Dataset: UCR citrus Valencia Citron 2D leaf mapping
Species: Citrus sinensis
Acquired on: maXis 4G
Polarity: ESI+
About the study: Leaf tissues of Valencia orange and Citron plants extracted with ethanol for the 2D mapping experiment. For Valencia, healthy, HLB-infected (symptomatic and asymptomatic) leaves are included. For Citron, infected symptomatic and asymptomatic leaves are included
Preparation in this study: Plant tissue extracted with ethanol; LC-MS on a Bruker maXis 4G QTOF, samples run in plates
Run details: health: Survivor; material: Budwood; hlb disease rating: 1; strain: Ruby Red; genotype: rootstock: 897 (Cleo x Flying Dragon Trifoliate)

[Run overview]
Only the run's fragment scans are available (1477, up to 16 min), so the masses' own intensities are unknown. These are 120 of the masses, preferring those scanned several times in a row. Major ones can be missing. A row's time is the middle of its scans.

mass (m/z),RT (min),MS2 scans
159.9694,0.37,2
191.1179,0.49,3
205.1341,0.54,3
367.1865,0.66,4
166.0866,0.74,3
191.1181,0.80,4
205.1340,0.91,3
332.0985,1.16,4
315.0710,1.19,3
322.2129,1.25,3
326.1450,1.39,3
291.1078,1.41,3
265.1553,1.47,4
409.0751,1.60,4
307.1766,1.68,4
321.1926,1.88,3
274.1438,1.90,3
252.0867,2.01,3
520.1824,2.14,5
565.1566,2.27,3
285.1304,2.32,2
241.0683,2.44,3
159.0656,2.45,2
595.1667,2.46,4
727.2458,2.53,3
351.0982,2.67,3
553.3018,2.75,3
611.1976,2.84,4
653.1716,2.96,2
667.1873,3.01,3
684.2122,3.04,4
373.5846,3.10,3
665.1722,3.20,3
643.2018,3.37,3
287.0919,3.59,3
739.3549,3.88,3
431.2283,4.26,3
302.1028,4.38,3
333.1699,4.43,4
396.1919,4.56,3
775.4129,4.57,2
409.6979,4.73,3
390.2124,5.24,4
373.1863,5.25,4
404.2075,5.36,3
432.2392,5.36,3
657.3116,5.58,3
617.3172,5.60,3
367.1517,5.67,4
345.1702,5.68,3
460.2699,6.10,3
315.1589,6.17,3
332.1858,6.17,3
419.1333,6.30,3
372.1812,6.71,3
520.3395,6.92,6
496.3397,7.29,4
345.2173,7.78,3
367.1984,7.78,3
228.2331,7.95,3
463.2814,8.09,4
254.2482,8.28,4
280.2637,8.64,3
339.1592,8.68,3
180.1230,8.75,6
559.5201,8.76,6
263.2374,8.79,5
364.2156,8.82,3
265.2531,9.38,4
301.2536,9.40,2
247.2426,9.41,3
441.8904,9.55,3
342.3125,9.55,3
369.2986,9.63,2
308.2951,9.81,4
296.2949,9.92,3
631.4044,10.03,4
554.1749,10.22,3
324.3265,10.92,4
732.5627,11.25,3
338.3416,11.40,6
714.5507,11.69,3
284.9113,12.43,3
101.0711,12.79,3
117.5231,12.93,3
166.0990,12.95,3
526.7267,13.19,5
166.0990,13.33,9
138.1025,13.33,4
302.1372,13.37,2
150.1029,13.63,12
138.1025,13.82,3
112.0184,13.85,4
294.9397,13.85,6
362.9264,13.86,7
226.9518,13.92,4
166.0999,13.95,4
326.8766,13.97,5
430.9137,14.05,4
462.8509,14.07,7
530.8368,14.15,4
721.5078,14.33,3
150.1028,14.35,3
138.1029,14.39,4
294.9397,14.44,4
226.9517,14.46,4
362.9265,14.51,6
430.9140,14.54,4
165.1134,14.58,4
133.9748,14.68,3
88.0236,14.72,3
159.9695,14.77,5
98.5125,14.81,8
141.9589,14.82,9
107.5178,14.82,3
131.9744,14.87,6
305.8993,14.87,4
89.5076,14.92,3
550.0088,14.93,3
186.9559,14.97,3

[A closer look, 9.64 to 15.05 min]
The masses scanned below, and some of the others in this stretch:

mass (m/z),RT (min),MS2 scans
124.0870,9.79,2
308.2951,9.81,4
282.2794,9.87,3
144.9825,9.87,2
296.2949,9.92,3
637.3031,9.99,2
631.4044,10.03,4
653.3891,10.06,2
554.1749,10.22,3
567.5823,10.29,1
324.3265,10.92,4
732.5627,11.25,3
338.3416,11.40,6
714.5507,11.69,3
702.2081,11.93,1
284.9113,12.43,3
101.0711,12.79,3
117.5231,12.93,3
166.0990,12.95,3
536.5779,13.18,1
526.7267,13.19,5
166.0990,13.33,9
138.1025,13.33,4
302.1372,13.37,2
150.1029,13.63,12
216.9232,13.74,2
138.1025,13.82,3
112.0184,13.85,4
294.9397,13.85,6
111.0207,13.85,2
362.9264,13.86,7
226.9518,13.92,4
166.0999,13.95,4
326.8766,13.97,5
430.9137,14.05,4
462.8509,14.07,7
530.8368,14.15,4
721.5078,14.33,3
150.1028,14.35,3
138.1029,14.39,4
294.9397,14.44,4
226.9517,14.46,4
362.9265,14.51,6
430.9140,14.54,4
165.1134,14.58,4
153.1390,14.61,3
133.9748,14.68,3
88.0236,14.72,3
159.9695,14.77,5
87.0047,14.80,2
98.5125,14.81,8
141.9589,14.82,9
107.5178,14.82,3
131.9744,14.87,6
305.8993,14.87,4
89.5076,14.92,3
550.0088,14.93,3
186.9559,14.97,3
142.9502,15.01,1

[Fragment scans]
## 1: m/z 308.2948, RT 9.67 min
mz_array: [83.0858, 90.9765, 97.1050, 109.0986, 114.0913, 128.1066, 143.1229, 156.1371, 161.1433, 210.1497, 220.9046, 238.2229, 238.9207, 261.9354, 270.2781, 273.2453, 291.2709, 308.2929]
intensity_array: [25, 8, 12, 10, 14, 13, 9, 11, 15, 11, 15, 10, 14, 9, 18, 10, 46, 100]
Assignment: Fragment formulas: 291.2709 C20H35O+, 83.0858 C6H11+. Ion formula probably C20H38NO+.

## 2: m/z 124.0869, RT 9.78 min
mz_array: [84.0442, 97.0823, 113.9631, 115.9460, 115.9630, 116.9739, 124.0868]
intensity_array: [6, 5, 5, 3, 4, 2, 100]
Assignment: Ion formula probably C6H10N3+.

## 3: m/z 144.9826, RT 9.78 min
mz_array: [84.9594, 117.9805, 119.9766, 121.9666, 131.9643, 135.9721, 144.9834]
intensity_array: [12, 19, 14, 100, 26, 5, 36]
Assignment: Reads as inorganic or metal-containing ion. Estimated probability 0.80.

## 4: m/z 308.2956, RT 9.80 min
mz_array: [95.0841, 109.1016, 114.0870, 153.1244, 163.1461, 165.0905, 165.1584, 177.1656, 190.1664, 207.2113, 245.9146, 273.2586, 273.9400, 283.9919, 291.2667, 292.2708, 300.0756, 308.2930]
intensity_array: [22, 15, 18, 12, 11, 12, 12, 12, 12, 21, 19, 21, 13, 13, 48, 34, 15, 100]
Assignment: Neutral losses: H2O + NH3 to 273.2586. Fragments: 291.2667 C20H35O+, 273.2586 C20H33+, 207.2113 C15H27+, 109.1016 C8H13+. Ion formula probably C20H38NO+. Much of the strong signal is not assigned to this ion.

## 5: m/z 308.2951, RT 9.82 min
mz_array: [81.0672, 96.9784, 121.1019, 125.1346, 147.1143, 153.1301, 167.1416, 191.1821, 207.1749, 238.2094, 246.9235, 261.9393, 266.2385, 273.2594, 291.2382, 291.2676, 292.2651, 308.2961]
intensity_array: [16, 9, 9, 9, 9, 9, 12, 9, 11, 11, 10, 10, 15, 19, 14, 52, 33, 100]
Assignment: Neutral losses: NH3 to 291.2676, H2O + NH3 to 273.2594. Assigned product ions: 292.2651 C19H34NO+, 291.2676 C20H35O+, 273.2594 C20H33+, 207.1749 C14H23O+, 167.1416 C11H19O+, 121.1019 C9H13+. Ion formula probably C20H38NO+.

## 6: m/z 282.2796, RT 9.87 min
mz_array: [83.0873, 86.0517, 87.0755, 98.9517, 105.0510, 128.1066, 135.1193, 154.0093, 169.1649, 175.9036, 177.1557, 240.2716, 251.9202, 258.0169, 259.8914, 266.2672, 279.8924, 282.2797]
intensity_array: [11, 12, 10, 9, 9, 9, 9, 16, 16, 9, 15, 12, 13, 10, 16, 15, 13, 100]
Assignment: Ion formula probably C18H36NO+. Much of the strong signal is not assigned to this ion.

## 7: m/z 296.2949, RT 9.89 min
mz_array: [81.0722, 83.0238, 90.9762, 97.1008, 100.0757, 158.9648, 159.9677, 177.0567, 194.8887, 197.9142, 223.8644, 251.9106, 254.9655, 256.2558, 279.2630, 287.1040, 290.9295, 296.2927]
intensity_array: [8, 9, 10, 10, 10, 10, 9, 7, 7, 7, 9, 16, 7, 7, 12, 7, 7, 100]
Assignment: Ion formula probably C19H38NO+. A better scan would help confirm this.

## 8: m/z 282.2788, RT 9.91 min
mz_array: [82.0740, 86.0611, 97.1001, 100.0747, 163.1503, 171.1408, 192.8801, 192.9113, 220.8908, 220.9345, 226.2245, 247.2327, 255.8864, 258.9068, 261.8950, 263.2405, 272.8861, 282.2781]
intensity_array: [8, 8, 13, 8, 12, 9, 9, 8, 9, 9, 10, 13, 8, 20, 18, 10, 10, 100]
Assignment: Fragment formulas: 100.0747 C5H10NO+, 97.1001 C7H13+, 86.0611 C4H8NO+. Ion formula probably C18H36NO+.

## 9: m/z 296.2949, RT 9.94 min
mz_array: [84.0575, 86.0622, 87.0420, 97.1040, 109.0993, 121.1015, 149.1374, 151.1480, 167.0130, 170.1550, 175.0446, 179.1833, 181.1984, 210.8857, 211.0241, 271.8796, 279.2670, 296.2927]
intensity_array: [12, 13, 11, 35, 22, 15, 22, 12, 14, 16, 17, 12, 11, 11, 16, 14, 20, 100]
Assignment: Neutral losses: NH3 to 279.2670. Ion formula probably C19H38NO+. A better scan would help confirm this. Much of the strong signal is not assigned to this ion.

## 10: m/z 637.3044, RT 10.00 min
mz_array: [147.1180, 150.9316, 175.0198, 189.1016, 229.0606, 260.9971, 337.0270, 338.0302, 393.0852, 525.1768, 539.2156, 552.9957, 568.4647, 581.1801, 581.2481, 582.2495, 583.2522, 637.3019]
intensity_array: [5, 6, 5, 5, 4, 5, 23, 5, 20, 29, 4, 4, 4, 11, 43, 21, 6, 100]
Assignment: Ion formula probably C23H46N6NaO13+. A better scan would help confirm this. Estimated probability 0.67.
Structure candidates for C23H46N6O13 [M+Na]+, most likely first:
- Neomycin, NCC1OC(OC2C(CO)OC(OC3C(O)C(N)CC(N)C3OC3OC(CN)C(O)C(O)C3N)C2O)C(N)C(O)C1O: 21%
- something else: 79%

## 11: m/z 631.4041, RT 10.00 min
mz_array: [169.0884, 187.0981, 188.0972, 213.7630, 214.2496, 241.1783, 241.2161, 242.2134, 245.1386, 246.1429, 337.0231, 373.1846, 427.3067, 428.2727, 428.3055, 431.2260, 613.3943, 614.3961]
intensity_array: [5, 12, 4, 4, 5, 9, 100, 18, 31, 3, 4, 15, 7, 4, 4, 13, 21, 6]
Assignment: Neutral losses: H2O to 613.3943. Ion C33H59O11+, likely [M+H]+ of C33H58O11; structure open. This ion alone may not settle the call. Estimated probability 0.76.

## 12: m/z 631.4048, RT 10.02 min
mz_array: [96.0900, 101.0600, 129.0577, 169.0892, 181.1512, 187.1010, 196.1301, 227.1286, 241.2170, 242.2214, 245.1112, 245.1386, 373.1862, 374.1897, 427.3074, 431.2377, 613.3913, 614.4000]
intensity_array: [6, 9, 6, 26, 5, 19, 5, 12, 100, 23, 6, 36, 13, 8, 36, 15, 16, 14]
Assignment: Neutral losses: H2O to 613.3913. Ion C33H59O11+, likely [M+H]+ of C33H58O11; structure open. This ion alone may not settle the call. Estimated probability 0.75.

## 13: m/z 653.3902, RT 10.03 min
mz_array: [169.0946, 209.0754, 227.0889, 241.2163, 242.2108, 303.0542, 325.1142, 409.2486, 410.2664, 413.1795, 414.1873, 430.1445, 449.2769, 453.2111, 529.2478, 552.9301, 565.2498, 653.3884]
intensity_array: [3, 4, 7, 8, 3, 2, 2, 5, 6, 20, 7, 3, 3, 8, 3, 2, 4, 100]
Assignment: Comes out with scan 11, and together they fit one molecule, C33H58O11, as [M+H]+ there and [M+Na]+ here. That would make the ion C33H58NaO11+.

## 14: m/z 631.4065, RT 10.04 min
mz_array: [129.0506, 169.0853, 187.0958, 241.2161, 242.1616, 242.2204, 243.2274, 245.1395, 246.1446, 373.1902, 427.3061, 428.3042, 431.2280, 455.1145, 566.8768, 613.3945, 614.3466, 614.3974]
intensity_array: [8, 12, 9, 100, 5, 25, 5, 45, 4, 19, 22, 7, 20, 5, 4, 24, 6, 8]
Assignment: Neutral losses: H2O to 613.3945. Ion C33H59O11+, likely [M+H]+ of C33H58O11; structure open. This ion alone may not settle the call. Estimated probability 0.83.

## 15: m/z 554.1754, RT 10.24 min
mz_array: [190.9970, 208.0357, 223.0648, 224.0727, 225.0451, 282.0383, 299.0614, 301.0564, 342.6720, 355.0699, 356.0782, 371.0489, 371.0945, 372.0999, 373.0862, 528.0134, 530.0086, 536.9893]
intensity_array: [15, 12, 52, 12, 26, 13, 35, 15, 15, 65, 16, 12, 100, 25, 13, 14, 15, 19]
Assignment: Reads as siloxane background ion. A better scan would help confirm this. Estimated probability 0.93.

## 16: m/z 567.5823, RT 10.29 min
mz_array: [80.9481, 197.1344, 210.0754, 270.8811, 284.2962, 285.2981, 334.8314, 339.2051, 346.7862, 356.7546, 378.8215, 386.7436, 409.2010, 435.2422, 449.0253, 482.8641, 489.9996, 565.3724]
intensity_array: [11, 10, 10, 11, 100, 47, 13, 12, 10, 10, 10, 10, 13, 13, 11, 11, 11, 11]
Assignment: Ion formula probably C36H75N2O2+. Much of the strong signal is not assigned to this ion.

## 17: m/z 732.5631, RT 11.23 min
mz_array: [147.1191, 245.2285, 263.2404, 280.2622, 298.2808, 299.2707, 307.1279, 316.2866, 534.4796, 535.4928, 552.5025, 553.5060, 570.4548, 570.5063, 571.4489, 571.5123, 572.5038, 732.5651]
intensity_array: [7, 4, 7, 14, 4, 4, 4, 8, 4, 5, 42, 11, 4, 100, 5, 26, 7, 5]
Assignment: Fragments: 570.5063 C34H68NO5+, 552.5025 C34H66NO4+. Ion C40H78NO10+, likely [M+H]+ of C40H77NO10; structure open. Estimated probability 0.93. Class: Sphingolipids.

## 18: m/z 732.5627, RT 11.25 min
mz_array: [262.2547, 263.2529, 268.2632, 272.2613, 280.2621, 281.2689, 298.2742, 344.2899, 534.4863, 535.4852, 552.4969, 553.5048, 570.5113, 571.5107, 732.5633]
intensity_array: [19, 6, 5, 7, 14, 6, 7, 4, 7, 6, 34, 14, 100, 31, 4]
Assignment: Fragments: 571.5107 C38H67O3+, 570.5113 C34H68NO5+, 552.4969 C34H66NO4+, 262.2547 C18H32N+. Ion C40H78NO10+, likely [M+H]+ of C40H77NO10; structure open. Estimated probability 0.96. Class: Sphingolipids.

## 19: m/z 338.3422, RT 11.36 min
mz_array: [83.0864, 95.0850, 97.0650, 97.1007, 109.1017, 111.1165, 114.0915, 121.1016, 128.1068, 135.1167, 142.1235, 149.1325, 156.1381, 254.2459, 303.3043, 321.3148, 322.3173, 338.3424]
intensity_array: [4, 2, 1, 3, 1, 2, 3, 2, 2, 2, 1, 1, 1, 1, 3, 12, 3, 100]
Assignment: Assigned ions: 321.3148 C22H41O+, 303.3043 C22H39+, 97.1007 C7H13+, 83.0864 C6H11+. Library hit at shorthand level: FA 22:1 amide | C22H43NO | [M+H]+. Belongs to fatty acid amide.

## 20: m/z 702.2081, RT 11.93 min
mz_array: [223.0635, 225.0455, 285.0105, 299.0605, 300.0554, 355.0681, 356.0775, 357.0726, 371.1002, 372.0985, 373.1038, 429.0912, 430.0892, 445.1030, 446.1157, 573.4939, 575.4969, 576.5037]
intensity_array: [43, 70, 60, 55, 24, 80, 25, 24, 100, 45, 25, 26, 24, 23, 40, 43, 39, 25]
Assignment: Reads as siloxane background ion. A better scan would help confirm this. Estimated probability 0.90.

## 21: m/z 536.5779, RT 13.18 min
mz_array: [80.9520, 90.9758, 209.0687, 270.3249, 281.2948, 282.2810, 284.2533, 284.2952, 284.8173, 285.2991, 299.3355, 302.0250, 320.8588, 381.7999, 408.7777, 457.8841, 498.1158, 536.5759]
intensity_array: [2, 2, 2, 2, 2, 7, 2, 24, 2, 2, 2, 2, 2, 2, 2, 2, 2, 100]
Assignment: Peaks explained: 284.2952 C18H38NO+, 282.2810 C18H36NO+. Ion formula probably C36H74NO+. Estimated probability 0.57.
Structure candidates for C36H73NO [M+H]+, most likely first:
- N-octadecyloctadecanamide, CCCCCCCCCCCCCCCCCCNC(=O)CCCCCCCCCCCCCCCCC: 21%
- 16-methyl-N-(16-methylheptadecyl)heptadecanamide, CC(C)CCCCCCCCCCCCCCCNC(=O)CCCCCCCCCCCCCCC(C)C: 6%
- something else: 73%

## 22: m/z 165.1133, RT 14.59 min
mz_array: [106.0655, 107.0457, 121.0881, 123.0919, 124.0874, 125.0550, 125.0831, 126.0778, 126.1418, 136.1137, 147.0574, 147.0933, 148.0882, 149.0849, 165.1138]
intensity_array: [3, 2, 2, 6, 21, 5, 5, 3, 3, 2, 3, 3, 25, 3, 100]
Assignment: Fragment formulas: 148.0882 C8H10N3+, 124.0874 C6H10N3+, 123.0919 C7H11N2+. Composition C8H13N4+; not identified further. Estimated probability 0.97.

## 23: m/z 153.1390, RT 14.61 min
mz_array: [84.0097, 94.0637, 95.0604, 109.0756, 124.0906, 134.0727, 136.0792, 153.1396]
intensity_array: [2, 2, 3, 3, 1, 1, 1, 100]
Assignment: Assigned product ions: 109.0756 C6H9N2+, 95.0604 C5H7N2+. Composition C9H17N2+; not identified further. Estimated probability 0.93.

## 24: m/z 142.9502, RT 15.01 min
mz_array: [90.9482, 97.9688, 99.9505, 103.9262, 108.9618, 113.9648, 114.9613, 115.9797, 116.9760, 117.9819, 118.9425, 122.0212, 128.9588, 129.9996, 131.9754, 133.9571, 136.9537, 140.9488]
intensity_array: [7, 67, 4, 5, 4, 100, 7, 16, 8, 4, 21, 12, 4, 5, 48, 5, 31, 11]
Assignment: Reads as inorganic or metal-containing ion. Estimated probability 0.80.

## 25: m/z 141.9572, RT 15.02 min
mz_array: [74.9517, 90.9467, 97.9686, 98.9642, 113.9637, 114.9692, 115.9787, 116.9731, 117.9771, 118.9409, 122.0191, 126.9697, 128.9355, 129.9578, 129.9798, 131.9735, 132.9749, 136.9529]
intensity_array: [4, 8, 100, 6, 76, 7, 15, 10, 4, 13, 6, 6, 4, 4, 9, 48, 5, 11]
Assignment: Reads as inorganic or metal-containing ion. Estimated probability 0.80.

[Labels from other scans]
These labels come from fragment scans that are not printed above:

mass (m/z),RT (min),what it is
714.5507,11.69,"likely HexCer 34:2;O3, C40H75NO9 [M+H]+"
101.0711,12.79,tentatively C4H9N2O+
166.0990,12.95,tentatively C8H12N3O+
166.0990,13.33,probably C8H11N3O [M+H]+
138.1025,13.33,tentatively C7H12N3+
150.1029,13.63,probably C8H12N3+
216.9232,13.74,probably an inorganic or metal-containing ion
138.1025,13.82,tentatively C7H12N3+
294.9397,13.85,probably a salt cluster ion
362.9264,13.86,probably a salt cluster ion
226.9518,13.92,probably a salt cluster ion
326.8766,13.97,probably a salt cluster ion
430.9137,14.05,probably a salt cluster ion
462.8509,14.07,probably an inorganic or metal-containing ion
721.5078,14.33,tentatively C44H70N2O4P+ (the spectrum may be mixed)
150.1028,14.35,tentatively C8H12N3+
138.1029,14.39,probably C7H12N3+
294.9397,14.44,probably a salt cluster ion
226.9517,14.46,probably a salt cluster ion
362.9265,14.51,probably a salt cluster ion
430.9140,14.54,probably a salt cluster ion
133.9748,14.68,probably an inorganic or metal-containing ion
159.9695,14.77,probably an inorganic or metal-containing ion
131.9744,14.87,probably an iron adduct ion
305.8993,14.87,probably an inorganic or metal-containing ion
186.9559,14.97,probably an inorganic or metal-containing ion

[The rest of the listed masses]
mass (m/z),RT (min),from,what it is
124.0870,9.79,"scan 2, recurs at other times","tentatively C6H10N3+ (perhaps background, or a peak's tail)"
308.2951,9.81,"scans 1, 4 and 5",tentatively C20H38NO+
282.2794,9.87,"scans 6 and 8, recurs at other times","tentatively C18H36NO+ (the spectrum may be mixed) (perhaps background, or a peak's tail)"
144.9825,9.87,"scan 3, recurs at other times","probably an inorganic or metal-containing ion (perhaps background, or a peak's tail)"
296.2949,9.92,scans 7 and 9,tentatively C19H38NO+
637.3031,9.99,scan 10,tentatively C23H46N6NaO13+
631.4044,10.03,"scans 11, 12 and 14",probably C33H58O11 [M+H]+
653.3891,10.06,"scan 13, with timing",probably [M+Na]+ of the molecule that gives 631.4044 (C33H58O11)
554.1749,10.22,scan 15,probably a siloxane background ion
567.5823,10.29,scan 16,tentatively C36H75N2O2+ (the spectrum may be mixed)
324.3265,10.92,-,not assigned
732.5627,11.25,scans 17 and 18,probably C40H77NO10 [M+H]+
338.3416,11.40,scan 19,"putatively FA 22:1 amide, C22H43NO [M+H]+, usually a lab contaminant"
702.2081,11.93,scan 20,probably a siloxane background ion
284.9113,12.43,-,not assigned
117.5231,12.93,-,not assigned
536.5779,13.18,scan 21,tentatively C36H74NO+
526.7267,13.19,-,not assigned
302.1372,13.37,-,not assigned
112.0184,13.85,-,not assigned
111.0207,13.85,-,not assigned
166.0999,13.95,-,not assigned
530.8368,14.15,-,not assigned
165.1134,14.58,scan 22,C8H13N4+
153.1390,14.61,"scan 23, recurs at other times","C9H17N2+ (perhaps background, or a peak's tail)"
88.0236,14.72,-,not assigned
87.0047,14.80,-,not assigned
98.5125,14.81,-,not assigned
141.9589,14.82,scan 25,probably an inorganic or metal-containing ion
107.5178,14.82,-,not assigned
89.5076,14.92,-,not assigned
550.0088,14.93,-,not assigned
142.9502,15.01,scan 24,probably an inorganic or metal-containing ion

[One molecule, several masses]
- At 10.03 min, 2 masses probably come from one molecule, C33H58O11: 631.4044 [M+H]+ and 653.3891 [M+Na]+.